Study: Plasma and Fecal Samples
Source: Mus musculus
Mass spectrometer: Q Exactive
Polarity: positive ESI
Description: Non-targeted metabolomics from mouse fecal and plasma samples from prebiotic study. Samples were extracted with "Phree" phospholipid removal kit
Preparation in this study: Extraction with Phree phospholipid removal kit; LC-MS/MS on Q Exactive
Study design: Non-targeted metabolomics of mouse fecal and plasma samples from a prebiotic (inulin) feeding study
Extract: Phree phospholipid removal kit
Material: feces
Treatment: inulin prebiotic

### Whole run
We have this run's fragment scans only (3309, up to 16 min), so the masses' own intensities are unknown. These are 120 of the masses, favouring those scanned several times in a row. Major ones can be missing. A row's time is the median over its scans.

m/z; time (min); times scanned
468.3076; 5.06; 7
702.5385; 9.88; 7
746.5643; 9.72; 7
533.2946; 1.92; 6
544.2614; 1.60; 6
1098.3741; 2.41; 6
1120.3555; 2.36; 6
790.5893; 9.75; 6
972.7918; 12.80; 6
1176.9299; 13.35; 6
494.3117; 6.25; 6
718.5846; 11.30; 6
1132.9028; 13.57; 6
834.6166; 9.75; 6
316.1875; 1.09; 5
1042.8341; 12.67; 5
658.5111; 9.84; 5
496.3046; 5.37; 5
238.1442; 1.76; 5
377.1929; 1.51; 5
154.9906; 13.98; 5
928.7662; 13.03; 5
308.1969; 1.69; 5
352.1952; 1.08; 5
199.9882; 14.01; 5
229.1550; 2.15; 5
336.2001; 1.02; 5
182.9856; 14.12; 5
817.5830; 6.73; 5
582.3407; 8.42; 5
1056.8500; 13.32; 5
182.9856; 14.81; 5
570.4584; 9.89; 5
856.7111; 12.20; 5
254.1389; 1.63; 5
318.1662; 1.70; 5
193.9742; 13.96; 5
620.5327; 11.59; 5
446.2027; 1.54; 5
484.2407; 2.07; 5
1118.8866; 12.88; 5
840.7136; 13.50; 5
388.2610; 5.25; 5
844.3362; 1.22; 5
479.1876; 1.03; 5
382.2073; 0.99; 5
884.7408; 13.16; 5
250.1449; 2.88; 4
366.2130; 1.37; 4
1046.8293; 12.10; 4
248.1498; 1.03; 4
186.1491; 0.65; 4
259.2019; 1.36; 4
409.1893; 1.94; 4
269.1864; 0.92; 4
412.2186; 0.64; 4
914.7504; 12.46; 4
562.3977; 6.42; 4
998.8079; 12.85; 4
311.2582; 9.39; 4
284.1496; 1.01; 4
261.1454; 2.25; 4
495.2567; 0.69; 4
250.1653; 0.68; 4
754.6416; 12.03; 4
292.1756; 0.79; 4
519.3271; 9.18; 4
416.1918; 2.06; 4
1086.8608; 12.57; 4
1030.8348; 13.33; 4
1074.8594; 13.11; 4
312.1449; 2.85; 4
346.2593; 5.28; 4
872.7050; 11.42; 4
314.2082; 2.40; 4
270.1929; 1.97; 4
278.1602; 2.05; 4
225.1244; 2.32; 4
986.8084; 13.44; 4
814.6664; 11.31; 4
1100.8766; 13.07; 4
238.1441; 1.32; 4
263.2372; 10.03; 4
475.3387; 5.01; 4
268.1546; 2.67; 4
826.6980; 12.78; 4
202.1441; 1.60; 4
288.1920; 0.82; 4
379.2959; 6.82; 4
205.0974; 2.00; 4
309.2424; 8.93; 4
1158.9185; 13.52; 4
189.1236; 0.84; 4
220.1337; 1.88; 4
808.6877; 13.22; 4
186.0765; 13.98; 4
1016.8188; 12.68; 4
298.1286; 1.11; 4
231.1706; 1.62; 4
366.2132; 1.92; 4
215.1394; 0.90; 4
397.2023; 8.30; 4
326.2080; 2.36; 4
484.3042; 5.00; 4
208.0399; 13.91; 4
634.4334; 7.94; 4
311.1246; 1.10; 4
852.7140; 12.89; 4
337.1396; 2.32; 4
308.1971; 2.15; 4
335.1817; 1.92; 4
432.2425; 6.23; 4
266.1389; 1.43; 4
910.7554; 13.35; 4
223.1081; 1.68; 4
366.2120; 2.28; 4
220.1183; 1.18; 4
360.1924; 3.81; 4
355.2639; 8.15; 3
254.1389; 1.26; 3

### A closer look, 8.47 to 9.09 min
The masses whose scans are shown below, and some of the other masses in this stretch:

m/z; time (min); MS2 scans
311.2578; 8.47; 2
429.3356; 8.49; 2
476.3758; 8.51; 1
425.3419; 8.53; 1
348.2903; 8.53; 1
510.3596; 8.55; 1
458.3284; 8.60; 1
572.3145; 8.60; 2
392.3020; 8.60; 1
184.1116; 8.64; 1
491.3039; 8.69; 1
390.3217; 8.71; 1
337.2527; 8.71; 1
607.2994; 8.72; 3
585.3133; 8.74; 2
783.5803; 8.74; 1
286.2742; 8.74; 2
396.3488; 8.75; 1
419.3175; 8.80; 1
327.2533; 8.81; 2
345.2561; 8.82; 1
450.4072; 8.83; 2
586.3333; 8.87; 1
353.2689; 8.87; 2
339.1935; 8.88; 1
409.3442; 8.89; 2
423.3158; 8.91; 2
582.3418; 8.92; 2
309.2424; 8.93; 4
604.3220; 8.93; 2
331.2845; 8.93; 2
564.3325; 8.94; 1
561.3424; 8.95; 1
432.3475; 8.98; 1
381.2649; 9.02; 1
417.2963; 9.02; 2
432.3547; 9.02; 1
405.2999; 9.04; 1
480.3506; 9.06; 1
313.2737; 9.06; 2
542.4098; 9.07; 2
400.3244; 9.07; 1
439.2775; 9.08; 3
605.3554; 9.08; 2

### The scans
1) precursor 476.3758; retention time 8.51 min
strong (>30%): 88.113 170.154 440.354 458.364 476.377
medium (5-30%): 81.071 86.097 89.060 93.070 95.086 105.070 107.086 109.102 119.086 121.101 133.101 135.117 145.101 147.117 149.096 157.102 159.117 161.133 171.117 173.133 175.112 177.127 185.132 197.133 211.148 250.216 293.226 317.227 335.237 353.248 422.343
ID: The ion is best explained as C29H50NO4+.
Peak assignments:
  81.071: C6H9+
  86.097: C5H12N+
  88.113: C5H14N+
  93.070: C7H9+
  95.086: C7H11+
  105.070: C8H9+
  107.086: C8H11+
  109.102: C8H13+
  119.086: C9H11+
  121.101: C9H13+
  133.101: C10H13+
  135.117: C10H15+
  145.101: C11H13+
  147.117: C11H15+
  149.096: C10H13O+
  157.102: C12H13+
  159.117: C12H15+
  161.133: C12H17+
  170.154: C10H20NO+
  171.117: C13H15+
  173.133: C13H17+
  175.112: C12H15O+
  177.127: C12H17O+
  185.132: C14H17+
  197.133: C15H17+
  211.148: C16H19+
  250.216: C16H28NO+
  422.343: C29H44NO+
  440.354: C29H46NO2+
  458.364: C29H48NO3+
  476.377: C29H50NO4+ (precursor)

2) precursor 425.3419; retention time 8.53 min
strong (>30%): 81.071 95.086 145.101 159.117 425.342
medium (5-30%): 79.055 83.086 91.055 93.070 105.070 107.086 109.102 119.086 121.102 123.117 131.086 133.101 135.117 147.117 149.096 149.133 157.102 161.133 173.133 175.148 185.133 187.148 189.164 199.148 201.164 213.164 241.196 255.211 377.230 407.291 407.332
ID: Ion formula C29H45O2+; adduct and structure open. Confidence 1.00.
Peak assignments:
  79.055: C6H7+
  81.071: C6H9+
  83.086: C6H11+
  91.055: C7H7+
  93.070: C7H9+
  95.086: C7H11+
  105.070: C8H9+
  107.086: C8H11+
  109.102: C8H13+
  119.086: C9H11+
  121.102: C9H13+
  123.117: C9H15+
  131.086: C10H11+
  133.101: C10H13+
  135.117: C10H15+
  145.101: C11H13+
  147.117: C11H15+
  149.096: C10H13O+
  149.133: C11H17+
  157.102: C12H13+
  159.117: C12H15+
  161.133: C12H17+
  173.133: C13H17+
  175.148: C13H19+
  185.133: C14H17+
  187.148: C14H19+
  189.164: C14H21+
  199.148: C15H19+
  201.164: C15H21+
  213.164: C16H21+
  241.196: C18H25+
  255.211: C19H27+
  407.332: C29H43O+
  425.342: C29H45O2+ (precursor)

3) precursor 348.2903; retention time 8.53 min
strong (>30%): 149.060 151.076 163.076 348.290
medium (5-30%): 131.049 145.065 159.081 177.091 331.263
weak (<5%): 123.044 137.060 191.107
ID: Ion formula C22H38NO2+; adduct and structure open. Confidence 1.00.
Peak assignments:
  131.049: C9H7O+
  137.060: C8H9O2+
  145.065: C10H9O+
  149.060: C9H9O2+
  151.076: C9H11O2+
  159.081: C11H11O+
  163.076: C10H11O2+
  177.091: C11H13O2+
  331.263: C22H35O2+
  348.290: C22H38NO2+ (precursor)

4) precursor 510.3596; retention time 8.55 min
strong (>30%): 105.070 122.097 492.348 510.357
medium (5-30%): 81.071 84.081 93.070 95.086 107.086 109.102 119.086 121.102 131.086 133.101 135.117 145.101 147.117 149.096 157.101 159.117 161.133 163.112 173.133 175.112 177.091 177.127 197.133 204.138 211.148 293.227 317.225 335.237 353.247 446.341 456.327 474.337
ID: Level 4: C32H47NO4 | [M+H]+.
Peak assignments:
  81.071: C6H9+
  84.081: C5H10N+
  93.070: C7H9+
  95.086: C7H11+
  105.070: C8H9+
  107.086: C8H11+
  109.102: C8H13+
  119.086: C9H11+
  121.102: C9H13+
  122.097: C8H12N+
  131.086: C10H11+
  133.101: C10H13+
  135.117: C10H15+
  145.101: C11H13+
  147.117: C11H15+
  149.096: C10H13O+
  157.101: C12H13+
  159.117: C12H15+
  161.133: C12H17+
  163.112: C11H15O+
  173.133: C13H17+
  175.112: C12H15O+
  177.091: C11H13O2+
  177.127: C12H17O+
  197.133: C15H17+
  204.138: C13H18NO+
  211.148: C16H19+
  293.227: C22H29+
  335.237: C24H31O+
  456.327: C32H42NO+
  474.337: C32H44NO2+
  492.348: C32H46NO3+
  510.357: C32H48NO4+ (precursor)

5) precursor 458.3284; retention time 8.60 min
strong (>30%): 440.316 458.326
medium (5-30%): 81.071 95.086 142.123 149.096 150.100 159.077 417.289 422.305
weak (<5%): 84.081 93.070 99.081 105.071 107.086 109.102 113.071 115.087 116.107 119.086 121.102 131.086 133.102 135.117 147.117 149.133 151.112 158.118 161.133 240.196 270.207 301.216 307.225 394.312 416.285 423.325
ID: Ion formula C28H44NO4+; adduct and structure open. Confidence 0.99.
Peak assignments:
  81.071: C6H9+
  84.081: C5H10N+
  93.070: C7H9+
  95.086: C7H11+
  99.081: C6H11O+
  105.071: C8H9+
  107.086: C8H11+
  109.102: C8H13+
  116.107: C6H14NO+
  119.086: C9H11+
  121.102: C9H13+
  133.102: C10H13+
  135.117: C10H15+
  142.123: C8H16NO+
  147.117: C11H15+
  149.096: C10H13O+
  151.112: C10H15O+
  158.118: C8H16NO2+
  161.133: C12H17+
  270.207: C15H28NO3+
  394.312: C27H40NO+
  417.289: C25H39NO4+•
  422.305: C28H40NO2+
  440.316: C28H42NO3+
  458.326: C28H44NO4+ (precursor)

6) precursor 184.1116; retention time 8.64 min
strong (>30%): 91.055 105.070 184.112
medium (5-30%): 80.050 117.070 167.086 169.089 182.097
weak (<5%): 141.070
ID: Ion formula C13H14N+; adduct and structure open. Confidence 0.99.
Peak assignments:
  80.050: C5H6N+
  91.055: C7H7+
  105.070: C8H9+
  117.070: C9H9+
  167.086: C13H11+
  184.112: C13H14N+ (precursor)

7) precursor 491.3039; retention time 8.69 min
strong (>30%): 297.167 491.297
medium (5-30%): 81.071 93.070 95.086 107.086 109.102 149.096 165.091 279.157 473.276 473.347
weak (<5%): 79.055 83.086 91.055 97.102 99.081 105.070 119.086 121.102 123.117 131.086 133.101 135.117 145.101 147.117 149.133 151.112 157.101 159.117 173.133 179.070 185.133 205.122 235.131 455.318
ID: Low-mass fragments fit 173.133 C13H17+, 159.117 C12H15+, 157.101 C12H13+, 149.133 C11H17+, 149.096 C10H13O+, 147.117 C11H15+, 145.101 C11H13+, 135.117 C10H15+, 133.101 C10H13+, 131.086 C10H11+, 123.117 C9H15+, 121.102 C9H13+, 119.086 C9H11+, 109.102 C8H13+, 107.086 C8H11+, 105.070 C8H9+, 99.081 C6H11O+, 97.102 C7H13+, 95.086 C7H11+, 93.070 C7H9+, 83.086 C6H11+, 81.071 C6H9+, 79.055 C6H7+.

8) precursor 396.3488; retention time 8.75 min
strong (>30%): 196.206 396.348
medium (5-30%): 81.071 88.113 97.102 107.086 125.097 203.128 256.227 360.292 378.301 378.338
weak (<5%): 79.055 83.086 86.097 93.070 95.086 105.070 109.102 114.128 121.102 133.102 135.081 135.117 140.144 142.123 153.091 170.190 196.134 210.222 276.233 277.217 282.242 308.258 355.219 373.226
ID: Ion formula probably C24H46NO3+. Confidence 0.79.
Peak assignments:
  79.055: C6H7+
  81.071: C6H9+
  83.086: C6H11+
  86.097: C5H12N+
  88.113: C5H14N+
  93.070: C7H9+
  95.086: C7H11+
  97.102: C7H13+
  105.070: C8H9+
  107.086: C8H11+
  109.102: C8H13+
  114.128: C7H16N+
  121.102: C9H13+
  125.097: C8H13O+
  133.102: C10H13+
  135.081: C9H11O+
  135.117: C10H15+
  140.144: C9H18N+
  142.123: C8H16NO+
  153.091: C9H13O2+
  170.190: C11H24N+
  196.134: C11H18NO2+
  196.206: C13H26N+
  210.222: C14H28N+
  256.227: C15H30NO2+
  282.242: C17H32NO2+
  308.258: C19H34NO2+
  378.338: C24H44NO2+
  396.348: C24H46NO3+ (precursor)

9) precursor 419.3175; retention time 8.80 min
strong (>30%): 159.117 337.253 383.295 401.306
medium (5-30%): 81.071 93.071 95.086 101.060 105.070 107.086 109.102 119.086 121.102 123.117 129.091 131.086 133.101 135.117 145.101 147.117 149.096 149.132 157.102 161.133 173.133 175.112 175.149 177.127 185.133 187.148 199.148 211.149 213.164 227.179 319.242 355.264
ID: Level 4: C26H43O4+.
Peak assignments:
  81.071: C6H9+
  93.071: C7H9+
  95.086: C7H11+
  101.060: C5H9O2+
  105.070: C8H9+
  107.086: C8H11+
  109.102: C8H13+
  119.086: C9H11+
  121.102: C9H13+
  123.117: C9H15+
  129.091: C7H13O2+
  131.086: C10H11+
  133.101: C10H13+
  135.117: C10H15+
  145.101: C11H13+
  147.117: C11H15+
  149.096: C10H13O+
  149.132: C11H17+
  157.102: C12H13+
  159.117: C12H15+
  161.133: C12H17+
  173.133: C13H17+
  175.112: C12H15O+
  175.149: C13H19+
  177.127: C12H17O+
  185.133: C14H17+
  187.148: C14H19+
  199.148: C15H19+
  211.149: C16H19+
  213.164: C16H21+
  227.179: C17H23+
  319.242: C24H31+
  337.253: C24H33O+
  355.264: C24H35O2+
  383.295: C26H39O2+
  401.306: C26H41O3+

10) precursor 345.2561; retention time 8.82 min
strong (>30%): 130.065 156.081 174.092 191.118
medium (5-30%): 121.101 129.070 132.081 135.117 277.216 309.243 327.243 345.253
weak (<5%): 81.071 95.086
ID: C21H33N2O2+; most likely C21H32N2O2 as [M+H]+. No structure assigned. Confidence 0.96.
Peak assignments:
  81.071: C6H9+
  121.101: C9H13+
  129.070: C10H9+
  130.065: C9H8N+
  132.081: C9H10N+
  135.117: C10H15+
  156.081: C11H10N+
  174.092: C11H12NO+
  191.118: C11H15N2O+
  277.216: C18H29O2+
  327.243: C21H31N2O+
  345.253: C21H33N2O2+ (precursor)
Possible structures for C21H32N2O2 [M+H]+ (probability):
  0.21 CCCCCCCCCC(=O)NC(CO)Cc1c[nH]c2ccccc12 (in silico)
  0.79 not listed

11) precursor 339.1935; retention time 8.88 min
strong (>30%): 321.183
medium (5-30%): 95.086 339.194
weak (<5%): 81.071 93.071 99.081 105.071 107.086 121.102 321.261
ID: C20H28NaO3+; most likely C20H28O3 as [M+Na]+. No structure assigned. Confidence 0.95.
Peak assignments:
  81.071: C6H9+
  95.086: C7H11+
  107.086: C8H11+
  321.183: C20H26NaO2+
  339.194: C20H28NaO3+ (precursor)
Possible structures for C20H28O3 [M+Na]+ (probability):
  0.07 CC(C)(O)c1ccc2c(c1)CCC1C(C)(C(=O)O)CCCC21C
  0.04 CC(C)c1ccc2c(c1)C(O)CC1C(C)(C(=O)O)CCCC21C
  0.89 not listed

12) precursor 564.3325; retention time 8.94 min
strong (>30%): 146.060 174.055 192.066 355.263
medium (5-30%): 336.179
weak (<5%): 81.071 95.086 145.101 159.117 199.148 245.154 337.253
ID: C34H46NO6+; most likely C34H45NO6 as [M+H]+. No structure assigned. Confidence 0.91.
Peak assignments:
  145.101: C11H13+
  146.060: C9H8NO+
  174.055: C10H8NO2+
  192.066: C10H10NO3+
  355.263: C24H35O2+
Possible structures for C34H45NO6 [M+H]+ (probability):
  0.14 CC(CCC(=O)O)C1CCC2C3C(=O)CC4CC(OC(=O)CC5C(=O)Nc6ccccc65)CCC4(C)C3CCC12C (in silico)
  0.05 CC(CCC(=O)O)C1CCC2C3CCC4CC(OC(=O)CC5C(=O)Nc6ccccc65)CCC4(C)C3CC(=O)C12C (in silico)
  0.81 not listed

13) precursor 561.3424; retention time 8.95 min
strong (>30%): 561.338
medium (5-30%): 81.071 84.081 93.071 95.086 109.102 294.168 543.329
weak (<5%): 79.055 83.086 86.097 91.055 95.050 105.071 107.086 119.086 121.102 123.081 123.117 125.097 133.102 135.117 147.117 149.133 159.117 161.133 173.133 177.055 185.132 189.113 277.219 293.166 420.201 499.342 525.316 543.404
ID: Formula candidates: C34H43F2N4O+, score 0.71. The first would be C34H42F2N4O as [M+H]+. Assuming C34H43F2N4O+: assigned product ions: 543.329 C34H41F2N4+, 294.168 C17H22F2NO+, 293.166 C19H21N2O+, 185.132 C14H17+, 173.133 C13H17+, 161.133 C12H17+, 159.117 C12H15+, 149.133 C11H17+, 133.102 C10H13+, 125.097 C8H13O+, 123.117 C9H15+, 123.081 C8H11O+, 121.102 C9H13+, 109.102 C8H13+, 95.086 C7H11+, 95.050 C6H7O+, 86.097 C5H12N+, 84.081 C5H10N+, 83.086 C6H11+, 81.071 C6H9+.

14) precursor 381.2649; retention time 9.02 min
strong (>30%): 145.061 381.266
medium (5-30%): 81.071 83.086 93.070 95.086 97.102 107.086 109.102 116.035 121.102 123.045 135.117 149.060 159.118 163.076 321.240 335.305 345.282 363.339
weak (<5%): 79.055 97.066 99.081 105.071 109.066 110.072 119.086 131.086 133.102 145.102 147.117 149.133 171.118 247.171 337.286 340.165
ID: Low-mass fragments fit 159.118 C12H15+, 145.061 C5H9N2O3+, 135.117 C10H15+, 123.045 C7H7O2+, 121.102 C9H13+, 116.035 C4H6NO3+, 109.102 C8H13+, 107.086 C8H11+, 97.102 C7H13+, 95.086 C7H11+, 93.070 C7H9+, 83.086 C6H11+, 81.071 C6H9+.

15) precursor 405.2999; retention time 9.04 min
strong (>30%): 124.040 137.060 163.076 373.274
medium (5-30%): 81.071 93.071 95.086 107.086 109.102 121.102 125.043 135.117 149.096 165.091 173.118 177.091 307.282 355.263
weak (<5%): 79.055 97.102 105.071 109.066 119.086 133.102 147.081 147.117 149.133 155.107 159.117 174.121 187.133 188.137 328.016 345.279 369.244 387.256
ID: Ion formula probably C25H41O4+. Confidence 0.80.
Peak assignments:
  81.071: C6H9+
  93.071: C7H9+
  95.086: C7H11+
  105.071: C8H9+
  107.086: C8H11+
  109.102: C8H13+
  119.086: C9H11+
  121.102: C9H13+
  135.117: C10H15+
  137.060: C8H9O2+
  149.096: C10H13O+
  159.117: C12H15+
  163.076: C10H11O2+
  165.091: C10H13O2+
  173.118: C9H17O3+
  177.091: C11H13O2+
  187.133: C10H19O3+
  355.263: C24H35O2+
  373.274: C24H37O3+

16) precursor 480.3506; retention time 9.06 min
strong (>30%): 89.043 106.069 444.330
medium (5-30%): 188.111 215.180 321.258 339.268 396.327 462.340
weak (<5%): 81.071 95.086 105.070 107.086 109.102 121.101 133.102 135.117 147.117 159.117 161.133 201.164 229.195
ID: C28H50NO3S+; most likely C28H49NO3S as [M+H]+. No structure assigned. Confidence 0.99.
Peak assignments:
  81.071: C6H9+
  89.043: C4H9S+
  106.069: C4H12NS+
  135.117: C10H15+
  188.111: C9H18NOS+
  215.180: C16H23+
  396.327: C27H42NO+
  444.330: C28H46NOS+
  462.340: C28H48NO2S+

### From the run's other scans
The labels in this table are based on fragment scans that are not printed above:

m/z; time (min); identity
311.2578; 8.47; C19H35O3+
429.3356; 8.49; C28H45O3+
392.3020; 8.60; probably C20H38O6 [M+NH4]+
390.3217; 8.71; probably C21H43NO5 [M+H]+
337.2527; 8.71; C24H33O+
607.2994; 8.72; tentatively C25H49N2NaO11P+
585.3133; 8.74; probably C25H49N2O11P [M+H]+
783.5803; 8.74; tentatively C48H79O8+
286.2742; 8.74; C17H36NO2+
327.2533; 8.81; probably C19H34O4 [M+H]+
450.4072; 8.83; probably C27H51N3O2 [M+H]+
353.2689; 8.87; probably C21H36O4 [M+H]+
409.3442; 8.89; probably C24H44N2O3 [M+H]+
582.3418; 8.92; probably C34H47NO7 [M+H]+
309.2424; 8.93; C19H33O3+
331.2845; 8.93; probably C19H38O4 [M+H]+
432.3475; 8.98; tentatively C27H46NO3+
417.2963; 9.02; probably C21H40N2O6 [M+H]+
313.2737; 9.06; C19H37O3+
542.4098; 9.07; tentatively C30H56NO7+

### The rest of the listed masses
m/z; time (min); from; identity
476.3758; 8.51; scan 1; C29H50NO4+
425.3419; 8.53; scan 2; C29H45O2+
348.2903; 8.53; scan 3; C22H38NO2+
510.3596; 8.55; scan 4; probably C32H47NO4 [M+H]+
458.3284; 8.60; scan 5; C28H44NO4+
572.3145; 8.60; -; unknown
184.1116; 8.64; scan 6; C13H14N+
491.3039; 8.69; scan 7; unknown
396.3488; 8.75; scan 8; tentatively C24H46NO3+
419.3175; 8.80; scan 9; C26H43O4+
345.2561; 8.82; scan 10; probably C21H32N2O2 [M+H]+
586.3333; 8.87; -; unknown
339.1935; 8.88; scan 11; probably C20H28O3 [M+Na]+
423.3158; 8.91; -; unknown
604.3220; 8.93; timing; probably [M+Na]+ of the molecule that gives 582.3418 (C34H47NO7)
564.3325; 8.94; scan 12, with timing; probably [M+H-H2O]+ of the molecule that gives 582.3418 (C34H47NO7)
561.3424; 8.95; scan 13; unknown
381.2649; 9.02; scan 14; unknown
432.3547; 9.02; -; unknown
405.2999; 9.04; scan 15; tentatively C25H41O4+
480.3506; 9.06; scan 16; probably C28H49NO3S [M+H]+
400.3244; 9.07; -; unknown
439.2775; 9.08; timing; probably [M+Na]+ of the molecule that gives 417.2963 (C21H40N2O6)
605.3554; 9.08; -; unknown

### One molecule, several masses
- At 8.92 min, 3 masses probably come from one molecule, C34H47NO7: 582.3418 [M+H]+, 604.3220 [M+Na]+ and 564.3325 [M+H-H2O]+.
- At 9.02 min, 2 masses probably come from one molecule, C21H40N2O6: 417.2963 [M+H]+ and 439.2775 [M+Na]+.